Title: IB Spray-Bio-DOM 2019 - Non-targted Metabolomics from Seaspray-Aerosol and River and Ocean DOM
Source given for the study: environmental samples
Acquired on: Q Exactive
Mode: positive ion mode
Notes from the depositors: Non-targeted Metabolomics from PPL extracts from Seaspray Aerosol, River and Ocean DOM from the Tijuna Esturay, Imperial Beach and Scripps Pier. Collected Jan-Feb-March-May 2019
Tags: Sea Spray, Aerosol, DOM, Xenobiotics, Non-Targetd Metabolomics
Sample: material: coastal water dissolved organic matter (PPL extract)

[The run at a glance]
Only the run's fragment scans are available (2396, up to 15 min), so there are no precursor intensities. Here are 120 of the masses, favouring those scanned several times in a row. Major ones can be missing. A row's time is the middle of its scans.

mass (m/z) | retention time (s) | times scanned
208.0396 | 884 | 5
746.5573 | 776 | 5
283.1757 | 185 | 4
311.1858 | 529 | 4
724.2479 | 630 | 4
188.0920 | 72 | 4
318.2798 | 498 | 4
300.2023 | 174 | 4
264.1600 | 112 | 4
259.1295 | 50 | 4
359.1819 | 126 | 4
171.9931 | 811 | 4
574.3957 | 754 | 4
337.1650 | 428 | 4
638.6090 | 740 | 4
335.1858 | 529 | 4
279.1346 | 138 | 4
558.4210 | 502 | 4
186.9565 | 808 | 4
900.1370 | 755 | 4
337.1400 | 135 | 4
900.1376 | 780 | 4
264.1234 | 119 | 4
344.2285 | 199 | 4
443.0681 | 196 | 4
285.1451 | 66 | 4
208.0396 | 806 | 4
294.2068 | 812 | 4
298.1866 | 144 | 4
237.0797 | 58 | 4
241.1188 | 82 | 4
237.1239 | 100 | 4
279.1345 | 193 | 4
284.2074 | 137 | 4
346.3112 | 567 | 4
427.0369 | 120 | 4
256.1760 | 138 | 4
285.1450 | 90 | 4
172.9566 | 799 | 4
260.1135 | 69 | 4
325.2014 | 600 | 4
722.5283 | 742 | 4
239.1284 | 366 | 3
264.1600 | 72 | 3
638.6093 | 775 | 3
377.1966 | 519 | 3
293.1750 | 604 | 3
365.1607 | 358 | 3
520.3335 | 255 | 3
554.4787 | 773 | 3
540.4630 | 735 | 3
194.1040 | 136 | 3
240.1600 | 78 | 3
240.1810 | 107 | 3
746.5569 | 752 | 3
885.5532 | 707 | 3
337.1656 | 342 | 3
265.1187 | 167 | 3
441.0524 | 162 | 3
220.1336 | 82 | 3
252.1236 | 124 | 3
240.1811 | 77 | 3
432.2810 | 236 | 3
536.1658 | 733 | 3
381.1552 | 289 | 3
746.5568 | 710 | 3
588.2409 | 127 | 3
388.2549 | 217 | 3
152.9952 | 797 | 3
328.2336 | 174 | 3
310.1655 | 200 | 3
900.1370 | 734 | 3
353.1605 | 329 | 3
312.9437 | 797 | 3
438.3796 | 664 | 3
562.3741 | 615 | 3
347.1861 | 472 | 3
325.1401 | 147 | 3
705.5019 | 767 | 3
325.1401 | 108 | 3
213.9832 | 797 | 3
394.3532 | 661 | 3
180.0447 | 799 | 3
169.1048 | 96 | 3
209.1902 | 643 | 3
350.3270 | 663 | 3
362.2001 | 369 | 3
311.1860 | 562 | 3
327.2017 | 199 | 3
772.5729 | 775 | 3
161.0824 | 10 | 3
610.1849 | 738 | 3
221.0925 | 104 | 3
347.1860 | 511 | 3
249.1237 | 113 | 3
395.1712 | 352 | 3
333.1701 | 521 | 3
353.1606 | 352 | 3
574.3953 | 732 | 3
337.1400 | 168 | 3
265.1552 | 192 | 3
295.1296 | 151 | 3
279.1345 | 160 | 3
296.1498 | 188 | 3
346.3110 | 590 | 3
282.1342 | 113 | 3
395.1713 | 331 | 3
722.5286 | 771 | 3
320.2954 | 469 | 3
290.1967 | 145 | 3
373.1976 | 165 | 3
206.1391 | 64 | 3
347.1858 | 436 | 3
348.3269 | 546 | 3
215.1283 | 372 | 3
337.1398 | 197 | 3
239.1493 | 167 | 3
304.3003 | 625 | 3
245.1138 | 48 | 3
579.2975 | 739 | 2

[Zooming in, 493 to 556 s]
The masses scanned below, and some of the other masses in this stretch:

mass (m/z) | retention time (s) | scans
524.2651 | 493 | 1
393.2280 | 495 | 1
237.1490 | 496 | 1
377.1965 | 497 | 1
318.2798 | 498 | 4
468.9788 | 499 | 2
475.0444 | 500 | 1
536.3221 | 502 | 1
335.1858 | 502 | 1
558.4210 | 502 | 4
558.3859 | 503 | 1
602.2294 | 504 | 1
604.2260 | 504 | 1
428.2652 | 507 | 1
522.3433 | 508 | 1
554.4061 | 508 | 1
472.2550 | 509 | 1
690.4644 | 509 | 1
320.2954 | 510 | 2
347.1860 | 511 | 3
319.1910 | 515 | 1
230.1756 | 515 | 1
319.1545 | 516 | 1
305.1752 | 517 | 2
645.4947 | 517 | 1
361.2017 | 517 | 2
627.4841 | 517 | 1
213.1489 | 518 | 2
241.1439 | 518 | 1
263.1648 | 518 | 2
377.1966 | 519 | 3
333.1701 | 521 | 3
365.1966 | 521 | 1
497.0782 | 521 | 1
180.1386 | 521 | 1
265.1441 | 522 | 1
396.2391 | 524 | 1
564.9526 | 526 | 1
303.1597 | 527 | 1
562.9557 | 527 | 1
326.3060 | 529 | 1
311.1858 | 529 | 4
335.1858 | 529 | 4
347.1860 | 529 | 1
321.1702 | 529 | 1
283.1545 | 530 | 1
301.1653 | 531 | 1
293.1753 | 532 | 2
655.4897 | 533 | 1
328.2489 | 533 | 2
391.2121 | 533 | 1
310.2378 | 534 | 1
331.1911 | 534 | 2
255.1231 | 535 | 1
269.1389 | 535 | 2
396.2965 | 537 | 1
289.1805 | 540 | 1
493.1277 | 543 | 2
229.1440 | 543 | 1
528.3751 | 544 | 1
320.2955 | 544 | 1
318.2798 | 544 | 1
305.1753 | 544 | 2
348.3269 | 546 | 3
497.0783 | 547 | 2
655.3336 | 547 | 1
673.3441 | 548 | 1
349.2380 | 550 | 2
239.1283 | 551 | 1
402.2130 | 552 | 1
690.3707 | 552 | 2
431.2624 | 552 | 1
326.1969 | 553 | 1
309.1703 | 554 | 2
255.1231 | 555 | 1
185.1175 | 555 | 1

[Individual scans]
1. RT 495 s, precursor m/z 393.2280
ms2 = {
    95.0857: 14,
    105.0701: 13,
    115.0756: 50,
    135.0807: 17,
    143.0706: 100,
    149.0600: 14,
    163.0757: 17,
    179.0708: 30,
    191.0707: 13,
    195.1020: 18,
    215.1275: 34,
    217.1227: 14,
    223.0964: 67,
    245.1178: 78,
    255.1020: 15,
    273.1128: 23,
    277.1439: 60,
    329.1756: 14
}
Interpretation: Ion formula probably C22H33O6+.
Fragment ions:
m/z 329.1756 C20H25O4+
m/z 277.1439 C16H21O4+
m/z 245.1178 C15H17O3+
m/z 223.0964 C12H15O4+
m/z 217.1227 C14H17O2+
m/z 215.1275 C11H19O4+
m/z 195.1020 C11H15O3+
m/z 191.0707 C11H11O3+
m/z 179.0708 C10H11O3+
m/z 163.0757 C10H11O2+
m/z 149.0600 C9H9O2+
m/z 143.0706 C7H11O3+
m/z 135.0807 C9H11O+
m/z 115.0756 C6H11O2+
m/z 105.0701 C8H9+
m/z 95.0857 C7H11+

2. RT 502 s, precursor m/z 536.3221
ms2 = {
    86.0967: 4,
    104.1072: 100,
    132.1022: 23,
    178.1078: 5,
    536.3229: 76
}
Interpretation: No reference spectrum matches. Formula candidates: C29H46NO8+ 0.78. Small ions: 132.1022 C6H14NO2+, 104.1072 C5H14NO+.

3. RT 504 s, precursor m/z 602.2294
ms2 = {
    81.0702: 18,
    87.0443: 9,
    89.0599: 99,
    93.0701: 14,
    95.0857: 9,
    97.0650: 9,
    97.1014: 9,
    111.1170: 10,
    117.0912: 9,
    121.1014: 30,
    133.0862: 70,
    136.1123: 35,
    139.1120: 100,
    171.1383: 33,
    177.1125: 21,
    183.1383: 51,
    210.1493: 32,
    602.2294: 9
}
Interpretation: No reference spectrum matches. Formula candidates: C23H40NO17+ 0.82. Under C23H40NO17+: peaks explained: 210.1493 C12H20NO2+, 183.1383 C11H19O2+, 177.1125 C8H17O4+, 171.1383 C10H19O2+, 139.1120 C9H15O+, 136.1123 C9H14N+, 133.0862 C6H13O3+, 121.1014 C9H13+, 117.0912 C6H13O2+, 111.1170 C8H15+, 97.1014 C7H13+, 97.0650 C6H9O+, 95.0857 C7H11+, 93.0701 C7H9+, 89.0599 C4H9O2+, 87.0443 C4H7O2+, 81.0702 C6H9+.

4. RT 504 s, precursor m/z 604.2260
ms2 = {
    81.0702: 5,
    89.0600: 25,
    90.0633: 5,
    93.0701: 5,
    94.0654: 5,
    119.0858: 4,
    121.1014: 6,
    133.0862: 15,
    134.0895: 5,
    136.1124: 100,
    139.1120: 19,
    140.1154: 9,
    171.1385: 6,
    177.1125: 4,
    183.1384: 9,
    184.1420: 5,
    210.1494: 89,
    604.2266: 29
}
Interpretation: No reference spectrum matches. Formula candidates: C26H38NO15+ 0.32. Small ions: 171.1385 C10H19O2+, 139.1120 C9H15O+, 136.1124 C9H14N+, 133.0862 C6H13O3+, 121.1014 C9H13+, 93.0701 C7H9+, 89.0600 C4H9O2+, 81.0702 C6H9+.

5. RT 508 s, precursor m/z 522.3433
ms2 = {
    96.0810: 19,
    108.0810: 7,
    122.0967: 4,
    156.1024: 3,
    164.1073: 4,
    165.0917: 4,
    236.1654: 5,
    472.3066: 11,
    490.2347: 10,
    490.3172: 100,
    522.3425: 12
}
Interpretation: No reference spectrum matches. Formula candidates: C29H48NO7+ 0.83. Under C29H48NO7+: fragments: 490.3172 C28H44NO6+, 472.3066 C28H42NO5+, 236.1654 C14H22NO2+, 122.0967 C8H12N+, 108.0810 C7H10N+, 96.0810 C6H10N+. Losses from the precursor: CH4O to 490.3172.

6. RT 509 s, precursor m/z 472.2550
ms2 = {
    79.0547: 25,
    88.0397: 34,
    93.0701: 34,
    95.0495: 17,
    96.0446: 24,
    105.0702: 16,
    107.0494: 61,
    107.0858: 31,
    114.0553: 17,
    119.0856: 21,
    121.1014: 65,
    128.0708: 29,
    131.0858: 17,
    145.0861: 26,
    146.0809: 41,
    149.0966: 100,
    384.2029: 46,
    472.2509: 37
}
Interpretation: Ion formula probably C23H38NO9+.
Fragment ions:
m/z 472.2509 C23H38NO9+ (precursor)
m/z 384.2029 C19H30NO7+ loss of C4H8O2
m/z 149.0966 C10H13O+
m/z 146.0809 C6H12NO3+
m/z 145.0861 C7H13O3+
m/z 131.0858 C10H11+
m/z 128.0708 C6H10NO2+
m/z 121.1014 C9H13+
m/z 119.0856 C9H11+
m/z 114.0553 C5H8NO2+
m/z 107.0858 C8H11+
m/z 107.0494 C7H7O+
m/z 105.0702 C8H9+
m/z 96.0446 C5H6NO+
m/z 95.0495 C6H7O+
m/z 93.0701 C7H9+
m/z 88.0397 C3H6NO2+
m/z 79.0547 C6H7+

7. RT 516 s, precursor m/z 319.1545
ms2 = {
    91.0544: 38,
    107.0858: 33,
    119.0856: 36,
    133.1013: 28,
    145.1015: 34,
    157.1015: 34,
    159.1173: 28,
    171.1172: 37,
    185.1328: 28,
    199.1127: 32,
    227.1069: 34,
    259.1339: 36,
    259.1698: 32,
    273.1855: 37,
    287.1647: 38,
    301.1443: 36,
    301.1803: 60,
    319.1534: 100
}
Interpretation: Composition C18H23O5+; not identified further.
Fragment ions:
m/z 319.1534 C18H23O5+ (precursor)
m/z 301.1443 C18H21O4+ loss of H2O
m/z 259.1339 C16H19O3+ loss of C2H4O2
m/z 227.1069 C15H15O2+ loss of C3H8O3
m/z 199.1127 C14H15O+
m/z 185.1328 C14H17+
m/z 171.1172 C13H15+
m/z 159.1173 C12H15+
m/z 157.1015 C12H13+
m/z 145.1015 C11H13+
m/z 133.1013 C10H13+
m/z 119.0856 C9H11+
m/z 107.0858 C8H11+
m/z 91.0544 C7H7+

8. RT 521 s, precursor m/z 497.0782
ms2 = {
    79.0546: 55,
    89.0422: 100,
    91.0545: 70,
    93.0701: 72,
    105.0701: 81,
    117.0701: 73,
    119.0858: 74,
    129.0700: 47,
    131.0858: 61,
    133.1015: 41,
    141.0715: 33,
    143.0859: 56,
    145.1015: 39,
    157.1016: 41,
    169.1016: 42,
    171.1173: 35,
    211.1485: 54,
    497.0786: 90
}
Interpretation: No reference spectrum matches. Formula: undetermined. Small ions: 171.1173 C13H15+, 169.1016 C13H13+, 157.1016 C12H13+, 145.1015 C11H13+, 143.0859 C11H11+, 133.1015 C10H13+, 131.0858 C10H11+, 129.0700 C10H9+, 119.0858 C9H11+, 117.0701 C9H9+, 105.0701 C8H9+, 93.0701 C7H9+, 91.0545 C7H7+, 79.0546 C6H7+.

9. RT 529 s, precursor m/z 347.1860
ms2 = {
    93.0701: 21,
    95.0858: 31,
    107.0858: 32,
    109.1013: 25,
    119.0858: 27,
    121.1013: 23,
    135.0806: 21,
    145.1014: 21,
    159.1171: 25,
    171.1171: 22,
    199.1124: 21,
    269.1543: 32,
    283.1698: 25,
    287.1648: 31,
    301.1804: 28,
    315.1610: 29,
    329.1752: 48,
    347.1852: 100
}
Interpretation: Composition C20H27O5+; not identified further.
Fragment ions:
m/z 347.1852 C20H27O5+ (precursor)
m/z 329.1752 C20H25O4+ loss of H2O
m/z 301.1804 C19H25O3+ loss of CH2O2
m/z 287.1648 C18H23O3+ loss of C2H4O2
m/z 283.1698 C19H23O2+ loss of CH2O2 + H2O
m/z 269.1543 C18H21O2+ loss of C2H6O3
m/z 199.1124 C14H15O+
m/z 171.1171 C13H15+
m/z 159.1171 C12H15+
m/z 145.1014 C11H13+
m/z 135.0806 C9H11O+
m/z 121.1013 C9H13+
m/z 119.0858 C9H11+
m/z 109.1013 C8H13+
m/z 107.0858 C8H11+
m/z 95.0858 C7H11+
m/z 93.0701 C7H9+

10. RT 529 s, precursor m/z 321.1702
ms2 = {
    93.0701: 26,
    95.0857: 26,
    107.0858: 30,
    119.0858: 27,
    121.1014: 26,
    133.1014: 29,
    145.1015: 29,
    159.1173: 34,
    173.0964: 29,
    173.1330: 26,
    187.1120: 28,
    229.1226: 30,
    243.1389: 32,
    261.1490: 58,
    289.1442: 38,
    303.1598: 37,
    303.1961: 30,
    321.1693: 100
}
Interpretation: C18H25O5+; most likely C18H24O5 as [M+H]+. No structure assigned.
Fragment ions:
m/z 321.1693 C18H25O5+ (precursor)
m/z 303.1598 C18H23O4+ loss of H2O
m/z 289.1442 C17H21O4+ loss of CH4O
m/z 261.1490 C16H21O3+ loss of C2H4O2
m/z 243.1389 C16H19O2+ loss of C2H6O3
m/z 229.1226 C15H17O2+ loss of C3H8O3
m/z 187.1120 C13H15O+
m/z 173.1330 C13H17+
m/z 173.0964 C12H13O+
m/z 159.1173 C12H15+
m/z 145.1015 C11H13+
m/z 133.1014 C10H13+
m/z 121.1014 C9H13+
m/z 119.0858 C9H11+
m/z 107.0858 C8H11+
m/z 95.0857 C7H11+
m/z 93.0701 C7H9+

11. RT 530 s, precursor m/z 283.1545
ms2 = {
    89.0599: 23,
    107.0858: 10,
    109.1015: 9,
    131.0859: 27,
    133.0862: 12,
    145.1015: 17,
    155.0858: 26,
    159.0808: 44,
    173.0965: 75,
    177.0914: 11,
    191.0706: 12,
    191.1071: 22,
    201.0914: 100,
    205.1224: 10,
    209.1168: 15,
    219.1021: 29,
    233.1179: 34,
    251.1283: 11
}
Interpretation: C15H23O5+; most likely C15H22O5 as [M+H]+. No structure assigned.
Fragment ions:
m/z 251.1283 C14H19O4+ loss of CH4O
m/z 233.1179 C14H17O3+
m/z 219.1021 C13H15O3+
m/z 209.1168 C12H17O3+ loss of C3H6O2
m/z 205.1224 C13H17O2+ loss of C2H6O3
m/z 201.0914 C13H13O2+
m/z 191.1071 C12H15O2+ loss of C3H8O3
m/z 177.0914 C11H13O2+
m/z 173.0965 C12H13O+
m/z 155.0858 C12H11+
m/z 145.1015 C11H13+
m/z 133.0862 C6H13O3+
m/z 131.0859 C10H11+
m/z 109.1015 C8H13+
m/z 107.0858 C8H11+
m/z 89.0599 C4H9O2+

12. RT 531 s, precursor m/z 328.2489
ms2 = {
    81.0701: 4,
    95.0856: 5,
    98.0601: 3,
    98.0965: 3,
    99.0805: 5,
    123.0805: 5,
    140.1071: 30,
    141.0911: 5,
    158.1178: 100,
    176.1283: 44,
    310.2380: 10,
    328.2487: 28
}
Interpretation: [M+H]+ of C18H33NO4; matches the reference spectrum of CC(C)CC1NC(=O)CCCCCCCC(C)OC(=O)CC1O.
Fragment ions:
m/z 328.2487 C18H34NO4+ (precursor)
m/z 310.2380 C18H32NO3+ loss of H2O
m/z 176.1283 C8H18NO3+
m/z 158.1178 C8H16NO2+
m/z 140.1071 C8H14NO+
m/z 123.0805 C8H11O+

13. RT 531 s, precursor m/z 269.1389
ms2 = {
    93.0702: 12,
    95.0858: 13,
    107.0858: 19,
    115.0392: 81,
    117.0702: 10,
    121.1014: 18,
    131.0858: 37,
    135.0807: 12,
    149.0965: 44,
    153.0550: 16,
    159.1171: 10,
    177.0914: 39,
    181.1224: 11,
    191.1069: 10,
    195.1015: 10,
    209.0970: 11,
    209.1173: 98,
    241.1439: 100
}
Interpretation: Composition C14H21O5+; not identified further.
Fragment ions:
m/z 241.1439 C13H21O4+ loss of CO
m/z 209.1173 C12H17O3+ loss of C2H4O2
m/z 195.1015 C11H15O3+ loss of C3H6O2
m/z 191.1069 C12H15O2+ loss of C2H6O3
m/z 181.1224 C11H17O2+ loss of C3H4O3
m/z 177.0914 C11H13O2+ loss of C3H8O3
m/z 159.1171 C12H15+
m/z 153.0550 C8H9O3+
m/z 149.0965 C10H13O+
m/z 135.0807 C9H11O+
m/z 131.0858 C10H11+
m/z 121.1014 C9H13+
m/z 117.0702 C9H9+
m/z 115.0392 C5H7O3+
m/z 107.0858 C8H11+
m/z 95.0858 C7H11+
m/z 93.0702 C7H9+

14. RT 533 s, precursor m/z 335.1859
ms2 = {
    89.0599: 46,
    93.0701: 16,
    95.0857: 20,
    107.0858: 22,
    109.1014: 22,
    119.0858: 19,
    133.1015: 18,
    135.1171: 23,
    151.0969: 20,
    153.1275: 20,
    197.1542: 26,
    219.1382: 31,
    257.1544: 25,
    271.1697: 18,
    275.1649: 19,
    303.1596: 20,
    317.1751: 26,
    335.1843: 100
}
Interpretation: Composition C19H27O5+; not identified further.
Fragment ions:
m/z 335.1843 C19H27O5+ (precursor)
m/z 317.1751 C19H25O4+ loss of H2O
m/z 303.1596 C18H23O4+ loss of CH4O
m/z 275.1649 C17H23O3+ loss of C2H4O2
m/z 271.1697 C18H23O2+ loss of CH2O2 + H2O
m/z 257.1544 C17H21O2+ loss of C2H6O3
m/z 219.1382 C14H19O2+
m/z 197.1542 C12H21O2+
m/z 153.1275 C10H17O+
m/z 151.0969 C6H15O4+
m/z 135.1171 C10H15+
m/z 133.1015 C10H13+
m/z 119.0858 C9H11+
m/z 109.1014 C8H13+
m/z 107.0858 C8H11+
m/z 95.0857 C7H11+
m/z 93.0701 C7H9+

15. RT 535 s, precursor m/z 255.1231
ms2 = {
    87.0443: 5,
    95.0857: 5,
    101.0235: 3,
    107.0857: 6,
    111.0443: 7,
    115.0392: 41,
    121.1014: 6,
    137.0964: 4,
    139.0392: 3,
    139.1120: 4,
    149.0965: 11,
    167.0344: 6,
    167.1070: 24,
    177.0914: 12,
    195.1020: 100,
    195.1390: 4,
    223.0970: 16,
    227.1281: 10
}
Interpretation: C13H19O5+; most likely C13H18O5 as [M+H]+. No structure assigned.
Fragment ions:
m/z 227.1281 C12H19O4+ loss of CO
m/z 223.0970 C12H15O4+ loss of CH4O
m/z 195.1020 C11H15O3+ loss of C2H4O2
m/z 177.0914 C11H13O2+ loss of C2H6O3
m/z 167.1070 C10H15O2+ loss of C3H4O3
m/z 167.0344 C8H7O4+ loss of C5H12O
m/z 149.0965 C10H13O+
m/z 121.1014 C9H13+
m/z 115.0392 C5H7O3+
m/z 111.0443 C6H7O2+
m/z 107.0857 C8H11+
m/z 95.0857 C7H11+
m/z 87.0443 C4H7O2+

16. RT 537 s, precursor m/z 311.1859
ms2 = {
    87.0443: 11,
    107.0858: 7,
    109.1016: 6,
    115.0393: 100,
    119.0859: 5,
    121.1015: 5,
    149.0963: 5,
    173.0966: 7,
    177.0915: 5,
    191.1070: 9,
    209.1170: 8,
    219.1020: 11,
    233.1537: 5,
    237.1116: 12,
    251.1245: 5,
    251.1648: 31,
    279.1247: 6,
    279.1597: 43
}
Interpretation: Composition C17H27O5+; not identified further.
Fragment ions:
m/z 279.1597 C16H23O4+ loss of CH4O
m/z 251.1648 C15H23O3+ loss of C2H4O2
m/z 237.1116 C13H17O4+ loss of C4H10O
m/z 233.1537 C15H21O2+ loss of C2H6O3
m/z 209.1170 C12H17O3+
m/z 191.1070 C12H15O2+
m/z 177.0915 C11H13O2+
m/z 149.0963 C10H13O+
m/z 121.1015 C9H13+
m/z 119.0859 C9H11+
m/z 115.0393 C5H7O3+
m/z 109.1016 C8H13+
m/z 107.0858 C8H11+
m/z 87.0443 C4H7O2+

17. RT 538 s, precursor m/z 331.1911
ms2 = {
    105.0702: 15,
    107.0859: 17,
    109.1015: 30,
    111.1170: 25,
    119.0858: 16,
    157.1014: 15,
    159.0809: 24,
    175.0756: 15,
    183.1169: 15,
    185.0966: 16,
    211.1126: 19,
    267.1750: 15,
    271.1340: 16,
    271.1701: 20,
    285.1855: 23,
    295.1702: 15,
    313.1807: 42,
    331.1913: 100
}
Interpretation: Composition C20H27O4+; not identified further.
Fragment ions:
m/z 331.1913 C20H27O4+ (precursor)
m/z 313.1807 C20H25O3+ loss of H2O
m/z 295.1702 C20H23O2+ loss of 2 H2O
m/z 285.1855 C19H25O2+ loss of CH2O2
m/z 271.1701 C18H23O2+ loss of C2H4O2
m/z 271.1340 C17H19O3+ loss of C3H8O
m/z 267.1750 C19H23O+ loss of CH2O2 + H2O
m/z 211.1126 C15H15O+
m/z 185.0966 C13H13O+
m/z 183.1169 C14H15+
m/z 175.0756 C11H11O2+
m/z 159.0809 C11H11O+
m/z 157.1014 C12H13+
m/z 119.0858 C9H11+
m/z 111.1170 C8H15+
m/z 109.1015 C8H13+
m/z 107.0859 C8H11+
m/z 105.0702 C8H9+

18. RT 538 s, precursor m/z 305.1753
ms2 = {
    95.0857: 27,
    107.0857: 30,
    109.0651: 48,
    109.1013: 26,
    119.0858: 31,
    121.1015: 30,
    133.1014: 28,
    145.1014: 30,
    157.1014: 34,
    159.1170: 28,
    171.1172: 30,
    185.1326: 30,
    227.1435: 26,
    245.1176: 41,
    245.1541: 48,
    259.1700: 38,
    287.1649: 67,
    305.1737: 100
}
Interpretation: Composition C18H25O4+; not identified further.
Fragment ions:
m/z 305.1737 C18H25O4+ (precursor)
m/z 287.1649 C18H23O3+ loss of H2O
m/z 259.1700 C17H23O2+ loss of CH2O2
m/z 245.1541 C16H21O2+ loss of C2H4O2
m/z 245.1176 C15H17O3+ loss of C3H8O
m/z 227.1435 C16H19O+ loss of C2H6O3
m/z 185.1326 C14H17+
m/z 171.1172 C13H15+
m/z 159.1170 C12H15+
m/z 157.1014 C12H13+
m/z 145.1014 C11H13+
m/z 133.1014 C10H13+
m/z 121.1015 C9H13+
m/z 119.0858 C9H11+
m/z 109.1013 C8H13+
m/z 109.0651 C7H9O+
m/z 107.0857 C8H11+
m/z 95.0857 C7H11+

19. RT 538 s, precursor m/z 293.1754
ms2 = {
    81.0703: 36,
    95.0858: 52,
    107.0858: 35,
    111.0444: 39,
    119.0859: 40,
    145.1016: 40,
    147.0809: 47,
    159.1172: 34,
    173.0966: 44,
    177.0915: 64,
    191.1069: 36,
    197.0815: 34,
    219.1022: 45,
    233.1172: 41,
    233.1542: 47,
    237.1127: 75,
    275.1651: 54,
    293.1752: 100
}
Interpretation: Composition C17H25O4+; not identified further.
Fragment ions:
m/z 293.1752 C17H25O4+ (precursor)
m/z 275.1651 C17H23O3+ loss of H2O
m/z 237.1127 C13H17O4+ loss of C4H8
m/z 233.1542 C15H21O2+ loss of C2H4O2
m/z 233.1172 C14H17O3+ loss of C3H8O
m/z 219.1022 C13H15O3+ loss of C4H10O
m/z 197.0815 C10H13O4+ loss of C7H12
m/z 191.1069 C12H15O2+
m/z 177.0915 C11H13O2+
m/z 173.0966 C12H13O+
m/z 159.1172 C12H15+
m/z 147.0809 C10H11O+
m/z 145.1016 C11H13+
m/z 119.0859 C9H11+
m/z 111.0444 C6H7O2+
m/z 107.0858 C8H11+
m/z 95.0858 C7H11+
m/z 81.0703 C6H9+

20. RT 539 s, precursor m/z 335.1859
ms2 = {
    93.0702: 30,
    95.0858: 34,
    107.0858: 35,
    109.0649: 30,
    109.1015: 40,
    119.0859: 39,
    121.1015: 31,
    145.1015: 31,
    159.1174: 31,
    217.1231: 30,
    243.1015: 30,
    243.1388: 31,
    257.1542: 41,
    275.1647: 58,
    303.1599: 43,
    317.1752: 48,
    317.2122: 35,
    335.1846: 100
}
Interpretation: Composition C19H27O5+; not identified further.
Fragment ions:
m/z 335.1846 C19H27O5+ (precursor)
m/z 317.1752 C19H25O4+ loss of H2O
m/z 303.1599 C18H23O4+ loss of CH4O
m/z 275.1647 C17H23O3+ loss of C2H4O2
m/z 257.1542 C17H21O2+ loss of C2H6O3
m/z 243.1388 C16H19O2+ loss of C3H8O3
m/z 217.1231 C14H17O2+
m/z 159.1174 C12H15+
m/z 145.1015 C11H13+
m/z 121.1015 C9H13+
m/z 119.0859 C9H11+
m/z 109.1015 C8H13+
m/z 109.0649 C7H9O+
m/z 107.0858 C8H11+
m/z 95.0858 C7H11+
m/z 93.0702 C7H9+

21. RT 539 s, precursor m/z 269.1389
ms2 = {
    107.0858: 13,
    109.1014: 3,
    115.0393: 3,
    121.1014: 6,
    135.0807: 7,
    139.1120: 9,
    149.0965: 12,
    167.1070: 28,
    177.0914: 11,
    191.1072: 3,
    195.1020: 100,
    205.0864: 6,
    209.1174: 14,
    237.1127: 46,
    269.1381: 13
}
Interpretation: C14H21O5+; most likely C14H20O5 as [M+H]+. No structure assigned.
Fragment ions:
m/z 269.1381 C14H21O5+ (precursor)
m/z 237.1127 C13H17O4+ loss of CH4O
m/z 209.1174 C12H17O3+ loss of C2H4O2
m/z 205.0864 C12H13O3+
m/z 195.1020 C11H15O3+ loss of C3H6O2
m/z 177.0914 C11H13O2+ loss of C3H8O3
m/z 167.1070 C10H15O2+
m/z 149.0965 C10H13O+
m/z 139.1120 C9H15O+
m/z 135.0807 C9H11O+
m/z 121.1014 C9H13+
m/z 107.0858 C8H11+

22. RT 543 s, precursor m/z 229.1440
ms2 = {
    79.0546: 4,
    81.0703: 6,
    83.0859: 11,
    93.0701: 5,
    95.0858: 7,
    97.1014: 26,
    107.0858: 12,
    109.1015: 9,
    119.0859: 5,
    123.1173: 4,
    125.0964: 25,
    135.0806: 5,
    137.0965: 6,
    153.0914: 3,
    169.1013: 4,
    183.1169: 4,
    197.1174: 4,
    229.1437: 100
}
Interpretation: Composition C12H21O4+; not identified further.
Fragment ions:
m/z 229.1437 C12H21O4+ (precursor)
m/z 197.1174 C11H17O3+ loss of CH4O
m/z 153.0914 C9H13O2+ loss of C3H8O2
m/z 137.0965 C9H13O+ loss of C3H8O3
m/z 135.0806 C9H11O+
m/z 125.0964 C8H13O+
m/z 123.1173 C9H15+
m/z 119.0859 C9H11+
m/z 109.1015 C8H13+
m/z 107.0858 C8H11+
m/z 97.1014 C7H13+
m/z 95.0858 C7H11+
m/z 93.0701 C7H9+
m/z 83.0859 C6H11+
m/z 81.0703 C6H9+
m/z 79.0546 C6H7+

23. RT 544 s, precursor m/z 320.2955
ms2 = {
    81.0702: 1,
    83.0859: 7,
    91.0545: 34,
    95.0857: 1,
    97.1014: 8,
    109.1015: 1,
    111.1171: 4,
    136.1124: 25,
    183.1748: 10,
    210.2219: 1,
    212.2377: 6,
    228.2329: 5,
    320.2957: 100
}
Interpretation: C21H38NO+; most likely C21H38NO as [M]+. No structure assigned. Likely class: Benzene and substituted derivatives.
Fragment ions:
m/z 320.2957 C21H38NO+ (precursor)
m/z 228.2329 C14H30NO+ loss of C7H8
m/z 212.2377 C14H30N+
m/z 183.1748 C12H23O+
m/z 136.1124 C9H14N+
m/z 111.1171 C8H15+
m/z 97.1014 C7H13+
m/z 91.0545 C7H7+
m/z 83.0859 C6H11+

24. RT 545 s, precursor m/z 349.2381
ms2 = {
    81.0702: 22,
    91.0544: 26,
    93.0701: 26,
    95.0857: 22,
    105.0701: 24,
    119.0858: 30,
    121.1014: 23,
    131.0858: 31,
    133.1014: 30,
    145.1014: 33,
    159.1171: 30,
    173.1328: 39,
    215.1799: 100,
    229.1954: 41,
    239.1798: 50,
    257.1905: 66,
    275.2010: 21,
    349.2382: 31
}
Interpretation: Composition C21H33O4+; not identified further.
Fragment ions:
m/z 349.2382 C21H33O4+ (precursor)
m/z 275.2010 C18H27O2+ loss of C3H6O2
m/z 257.1905 C18H25O+ loss of C3H8O3
m/z 239.1798 C18H23+
m/z 229.1954 C17H25+
m/z 215.1799 C16H23+
m/z 173.1328 C13H17+
m/z 159.1171 C12H15+
m/z 145.1014 C11H13+
m/z 133.1014 C10H13+
m/z 131.0858 C10H11+
m/z 121.1014 C9H13+
m/z 119.0858 C9H11+
m/z 105.0701 C8H9+
m/z 95.0857 C7H11+
m/z 93.0701 C7H9+
m/z 91.0544 C7H7+
m/z 81.0702 C6H9+

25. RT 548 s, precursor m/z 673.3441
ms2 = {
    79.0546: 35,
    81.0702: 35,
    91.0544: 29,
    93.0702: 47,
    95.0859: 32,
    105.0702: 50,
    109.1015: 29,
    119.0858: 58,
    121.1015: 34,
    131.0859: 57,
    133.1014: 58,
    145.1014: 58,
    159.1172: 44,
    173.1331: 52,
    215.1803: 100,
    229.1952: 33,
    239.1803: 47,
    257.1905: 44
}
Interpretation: Ion formula probably C33H53O14+.
Fragment ions:
m/z 257.1905 C18H25O+
m/z 239.1803 C18H23+
m/z 229.1952 C17H25+
m/z 215.1803 C16H23+
m/z 173.1331 C13H17+
m/z 159.1172 C12H15+
m/z 145.1014 C11H13+
m/z 133.1014 C10H13+
m/z 131.0859 C10H11+
m/z 121.1015 C9H13+
m/z 119.0858 C9H11+
m/z 109.1015 C8H13+
m/z 105.0702 C8H9+
m/z 95.0859 C7H11+
m/z 93.0702 C7H9+
m/z 91.0544 C7H7+
m/z 81.0702 C6H9+
m/z 79.0546 C6H7+

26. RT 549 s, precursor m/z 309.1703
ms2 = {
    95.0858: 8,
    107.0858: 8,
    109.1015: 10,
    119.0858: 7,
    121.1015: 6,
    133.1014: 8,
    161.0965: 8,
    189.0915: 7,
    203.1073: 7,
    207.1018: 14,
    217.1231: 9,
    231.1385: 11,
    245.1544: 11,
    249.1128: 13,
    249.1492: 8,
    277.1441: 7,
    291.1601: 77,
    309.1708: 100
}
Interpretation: C17H25O5+; most likely C17H24O5 as [M+H]+. No structure assigned.
Fragment ions:
m/z 309.1708 C17H25O5+ (precursor)
m/z 291.1601 C17H23O4+ loss of H2O
m/z 277.1441 C16H21O4+ loss of CH4O
m/z 249.1492 C15H21O3+ loss of C2H4O2
m/z 249.1128 C14H17O4+ loss of C3H8O
m/z 245.1544 C16H21O2+ loss of CH2O2 + H2O
m/z 231.1385 C15H19O2+ loss of C2H6O3
m/z 217.1231 C14H17O2+ loss of C3H8O3
m/z 207.1018 C12H15O3+
m/z 203.1073 C13H15O2+
m/z 189.0915 C12H13O2+
m/z 161.0965 C11H13O+
m/z 133.1014 C10H13+
m/z 121.1015 C9H13+
m/z 119.0858 C9H11+
m/z 109.1015 C8H13+
m/z 107.0858 C8H11+
m/z 95.0858 C7H11+

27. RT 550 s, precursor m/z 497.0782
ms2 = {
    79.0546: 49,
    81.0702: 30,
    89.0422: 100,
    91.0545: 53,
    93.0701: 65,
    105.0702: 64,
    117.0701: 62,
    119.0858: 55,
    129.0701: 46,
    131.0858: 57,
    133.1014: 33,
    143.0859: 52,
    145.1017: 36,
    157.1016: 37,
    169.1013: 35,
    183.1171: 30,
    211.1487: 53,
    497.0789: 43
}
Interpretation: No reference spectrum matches. Formula: undetermined. Small ions: 169.1013 C13H13+, 157.1016 C12H13+, 145.1017 C11H13+, 143.0859 C11H11+, 133.1014 C10H13+, 131.0858 C10H11+, 129.0701 C10H9+, 119.0858 C9H11+, 117.0701 C9H9+, 105.0702 C8H9+, 93.0701 C7H9+, 91.0545 C7H7+, 81.0702 C6H9+, 79.0546 C6H7+.

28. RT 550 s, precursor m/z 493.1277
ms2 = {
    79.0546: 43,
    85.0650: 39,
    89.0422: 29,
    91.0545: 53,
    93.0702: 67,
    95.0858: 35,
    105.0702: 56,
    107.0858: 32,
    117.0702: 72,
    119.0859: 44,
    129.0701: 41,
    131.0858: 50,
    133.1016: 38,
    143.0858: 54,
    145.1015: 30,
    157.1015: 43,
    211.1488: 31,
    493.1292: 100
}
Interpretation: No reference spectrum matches. Formula candidates: C22H25N2O9S+ 0.15; C30H21O7+ 0.10. Small ions: 157.1015 C12H13+, 145.1015 C11H13+, 143.0858 C11H11+, 133.1016 C10H13+, 131.0858 C10H11+, 129.0701 C10H9+, 119.0859 C9H11+, 117.0702 C9H9+, 107.0858 C8H11+, 105.0702 C8H9+, 95.0858 C7H11+, 93.0702 C7H9+, 91.0545 C7H7+, 85.0650 C5H9O+, 79.0546 C6H7+.

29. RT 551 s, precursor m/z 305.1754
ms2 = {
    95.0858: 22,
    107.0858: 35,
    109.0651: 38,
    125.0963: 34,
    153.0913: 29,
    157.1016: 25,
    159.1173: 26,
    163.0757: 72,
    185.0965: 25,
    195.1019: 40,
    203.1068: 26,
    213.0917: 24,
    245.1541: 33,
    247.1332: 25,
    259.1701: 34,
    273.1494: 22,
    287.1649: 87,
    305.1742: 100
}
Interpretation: Composition C18H25O4+; not identified further.
Fragment ions:
m/z 305.1742 C18H25O4+ (precursor)
m/z 287.1649 C18H23O3+ loss of H2O
m/z 273.1494 C17H21O3+ loss of CH4O
m/z 259.1701 C17H23O2+ loss of CH2O2
m/z 247.1332 C15H19O3+ loss of C3H6O
m/z 245.1541 C16H21O2+ loss of C2H4O2
m/z 203.1068 C13H15O2+
m/z 195.1019 C11H15O3+
m/z 185.0965 C13H13O+
m/z 163.0757 C10H11O2+
m/z 159.1173 C12H15+
m/z 157.1016 C12H13+
m/z 153.0913 C9H13O2+
m/z 125.0963 C8H13O+
m/z 109.0651 C7H9O+
m/z 107.0858 C8H11+
m/z 95.0858 C7H11+

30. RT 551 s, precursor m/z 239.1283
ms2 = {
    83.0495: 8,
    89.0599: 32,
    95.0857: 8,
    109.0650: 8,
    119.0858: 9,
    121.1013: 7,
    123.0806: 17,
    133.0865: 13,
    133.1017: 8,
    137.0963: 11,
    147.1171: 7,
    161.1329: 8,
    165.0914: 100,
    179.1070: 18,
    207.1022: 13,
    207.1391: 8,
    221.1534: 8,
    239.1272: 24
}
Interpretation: C13H19O4+; most likely C13H18O4 as [M+H]+. No structure assigned.
Fragment ions:
m/z 239.1272 C13H19O4+ (precursor)
m/z 207.1022 C12H15O3+ loss of CH4O
m/z 179.1070 C11H15O2+ loss of C2H4O2
m/z 165.0914 C10H13O2+ loss of C3H6O2
m/z 161.1329 C12H17+ loss of CH2O4
m/z 147.1171 C11H15+ loss of C2H4O4
m/z 137.0963 C9H13O+
m/z 133.1017 C10H13+
m/z 133.0865 C6H13O3+
m/z 123.0806 C8H11O+
m/z 121.1013 C9H13+
m/z 119.0858 C9H11+
m/z 109.0650 C7H9O+
m/z 95.0857 C7H11+
m/z 89.0599 C4H9O2+
m/z 83.0495 C5H7O+

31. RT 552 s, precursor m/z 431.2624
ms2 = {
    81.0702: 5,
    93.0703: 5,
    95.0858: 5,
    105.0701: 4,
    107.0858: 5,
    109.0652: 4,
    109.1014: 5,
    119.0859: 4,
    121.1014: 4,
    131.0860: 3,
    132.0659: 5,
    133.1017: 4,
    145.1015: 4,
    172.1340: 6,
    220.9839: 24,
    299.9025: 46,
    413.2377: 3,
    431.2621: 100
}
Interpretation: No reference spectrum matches. Formula: undetermined. Small ions: 172.1340 C9H18NO2+, 145.1015 C11H13+, 133.1017 C10H13+, 132.0659 C5H10NO3+, 131.0860 C10H11+, 121.1014 C9H13+, 119.0859 C9H11+, 109.1014 C8H13+, 109.0652 C7H9O+, 107.0858 C8H11+, 105.0701 C8H9+, 95.0858 C7H11+, 93.0703 C7H9+, 81.0702 C6H9+.

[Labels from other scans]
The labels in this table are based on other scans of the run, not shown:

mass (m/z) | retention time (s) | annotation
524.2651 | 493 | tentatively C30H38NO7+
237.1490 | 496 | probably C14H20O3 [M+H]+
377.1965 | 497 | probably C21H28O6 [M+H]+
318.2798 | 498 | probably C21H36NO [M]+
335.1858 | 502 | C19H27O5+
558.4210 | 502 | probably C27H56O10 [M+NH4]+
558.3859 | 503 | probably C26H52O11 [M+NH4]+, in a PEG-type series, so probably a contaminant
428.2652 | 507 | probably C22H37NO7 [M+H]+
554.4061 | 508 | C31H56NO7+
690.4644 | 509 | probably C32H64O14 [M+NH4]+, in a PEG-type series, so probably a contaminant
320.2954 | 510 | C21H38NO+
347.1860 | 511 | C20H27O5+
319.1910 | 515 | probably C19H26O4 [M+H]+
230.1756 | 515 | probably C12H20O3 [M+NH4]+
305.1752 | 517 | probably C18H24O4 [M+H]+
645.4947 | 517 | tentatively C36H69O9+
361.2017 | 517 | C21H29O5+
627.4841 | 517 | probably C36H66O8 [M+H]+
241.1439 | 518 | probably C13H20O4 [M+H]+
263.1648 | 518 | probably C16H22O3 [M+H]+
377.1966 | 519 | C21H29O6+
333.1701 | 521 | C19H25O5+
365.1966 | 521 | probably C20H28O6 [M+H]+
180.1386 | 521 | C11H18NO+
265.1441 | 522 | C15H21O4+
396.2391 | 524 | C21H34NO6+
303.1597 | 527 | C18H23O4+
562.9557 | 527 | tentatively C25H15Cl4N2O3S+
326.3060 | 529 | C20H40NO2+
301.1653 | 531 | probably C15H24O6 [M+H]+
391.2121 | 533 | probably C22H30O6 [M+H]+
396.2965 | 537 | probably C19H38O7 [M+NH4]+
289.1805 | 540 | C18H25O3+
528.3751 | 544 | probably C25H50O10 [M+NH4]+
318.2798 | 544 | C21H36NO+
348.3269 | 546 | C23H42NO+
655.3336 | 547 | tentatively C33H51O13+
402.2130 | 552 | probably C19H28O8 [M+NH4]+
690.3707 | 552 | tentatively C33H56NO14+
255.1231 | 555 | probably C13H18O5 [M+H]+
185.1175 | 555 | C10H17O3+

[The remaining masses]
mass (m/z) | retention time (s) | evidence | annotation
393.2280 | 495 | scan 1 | tentatively C22H33O6+
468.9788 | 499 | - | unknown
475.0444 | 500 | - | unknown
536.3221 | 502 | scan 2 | unknown
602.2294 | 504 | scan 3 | unknown
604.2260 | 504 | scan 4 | unknown
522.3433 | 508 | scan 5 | unknown
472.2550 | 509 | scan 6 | tentatively C23H38NO9+
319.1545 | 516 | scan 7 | C18H23O5+
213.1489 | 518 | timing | probably [M+H]+ of the molecule that gives 230.1756 (C12H20O3)
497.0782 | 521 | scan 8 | unknown
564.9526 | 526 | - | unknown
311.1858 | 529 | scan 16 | C17H27O5+
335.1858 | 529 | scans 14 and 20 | C19H27O5+
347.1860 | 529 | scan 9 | C20H27O5+
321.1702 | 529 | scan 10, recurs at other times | probably C18H24O5 [M+H]+ (perhaps background, or a peak's tail)
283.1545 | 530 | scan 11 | probably C15H22O5 [M+H]+
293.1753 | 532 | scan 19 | C17H25O4+
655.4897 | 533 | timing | probably [2M+H]+ of the molecule that gives 328.2489 (putatively CC(C)CC1NC(=O)CCCCCCCC(C)OC(=O)CC1O)
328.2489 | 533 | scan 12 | putatively CC(C)CC1NC(=O)CCCCCCCC(C)OC(=O)CC1O, C18H33NO4 [M+H]+
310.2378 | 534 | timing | probably [M+H-H2O]+ of the molecule that gives 328.2489 (putatively CC(C)CC1NC(=O)CCCCCCCC(C)OC(=O)CC1O)
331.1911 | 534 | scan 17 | C20H27O4+
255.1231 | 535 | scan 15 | probably C13H18O5 [M+H]+
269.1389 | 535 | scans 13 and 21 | probably C14H20O5 [M+H]+
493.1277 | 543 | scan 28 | unknown
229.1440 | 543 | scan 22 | C12H21O4+
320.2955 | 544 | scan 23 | probably C21H38NO [M]+
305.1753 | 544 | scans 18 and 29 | C18H25O4+
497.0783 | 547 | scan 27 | unknown
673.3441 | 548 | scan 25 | tentatively C33H53O14+
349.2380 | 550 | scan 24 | C21H33O4+
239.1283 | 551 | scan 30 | probably C13H18O4 [M+H]+
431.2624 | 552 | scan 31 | unknown
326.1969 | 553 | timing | probably [M+NH4]+ of the molecule that gives 309.1703 (C17H24O5)
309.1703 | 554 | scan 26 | probably C17H24O5 [M+H]+

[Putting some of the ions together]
- At 515 s, 2 masses probably come from one molecule, C12H20O3: 230.1756 [M+NH4]+ and 213.1489 [M+H]+.
- At 533 s, 3 masses probably come from one molecule, putatively CC(C)CC1NC(=O)CCCCCCCC(C)OC(=O)CC1O (C18H33NO4): 328.2489 [M+H]+, 310.2378 [M+H-H2O]+ and 655.4897 [2M+H]+.
- At 554 s, 2 masses probably come from one molecule, C17H24O5: 309.1703 [M+H]+ and 326.1969 [M+NH4]+.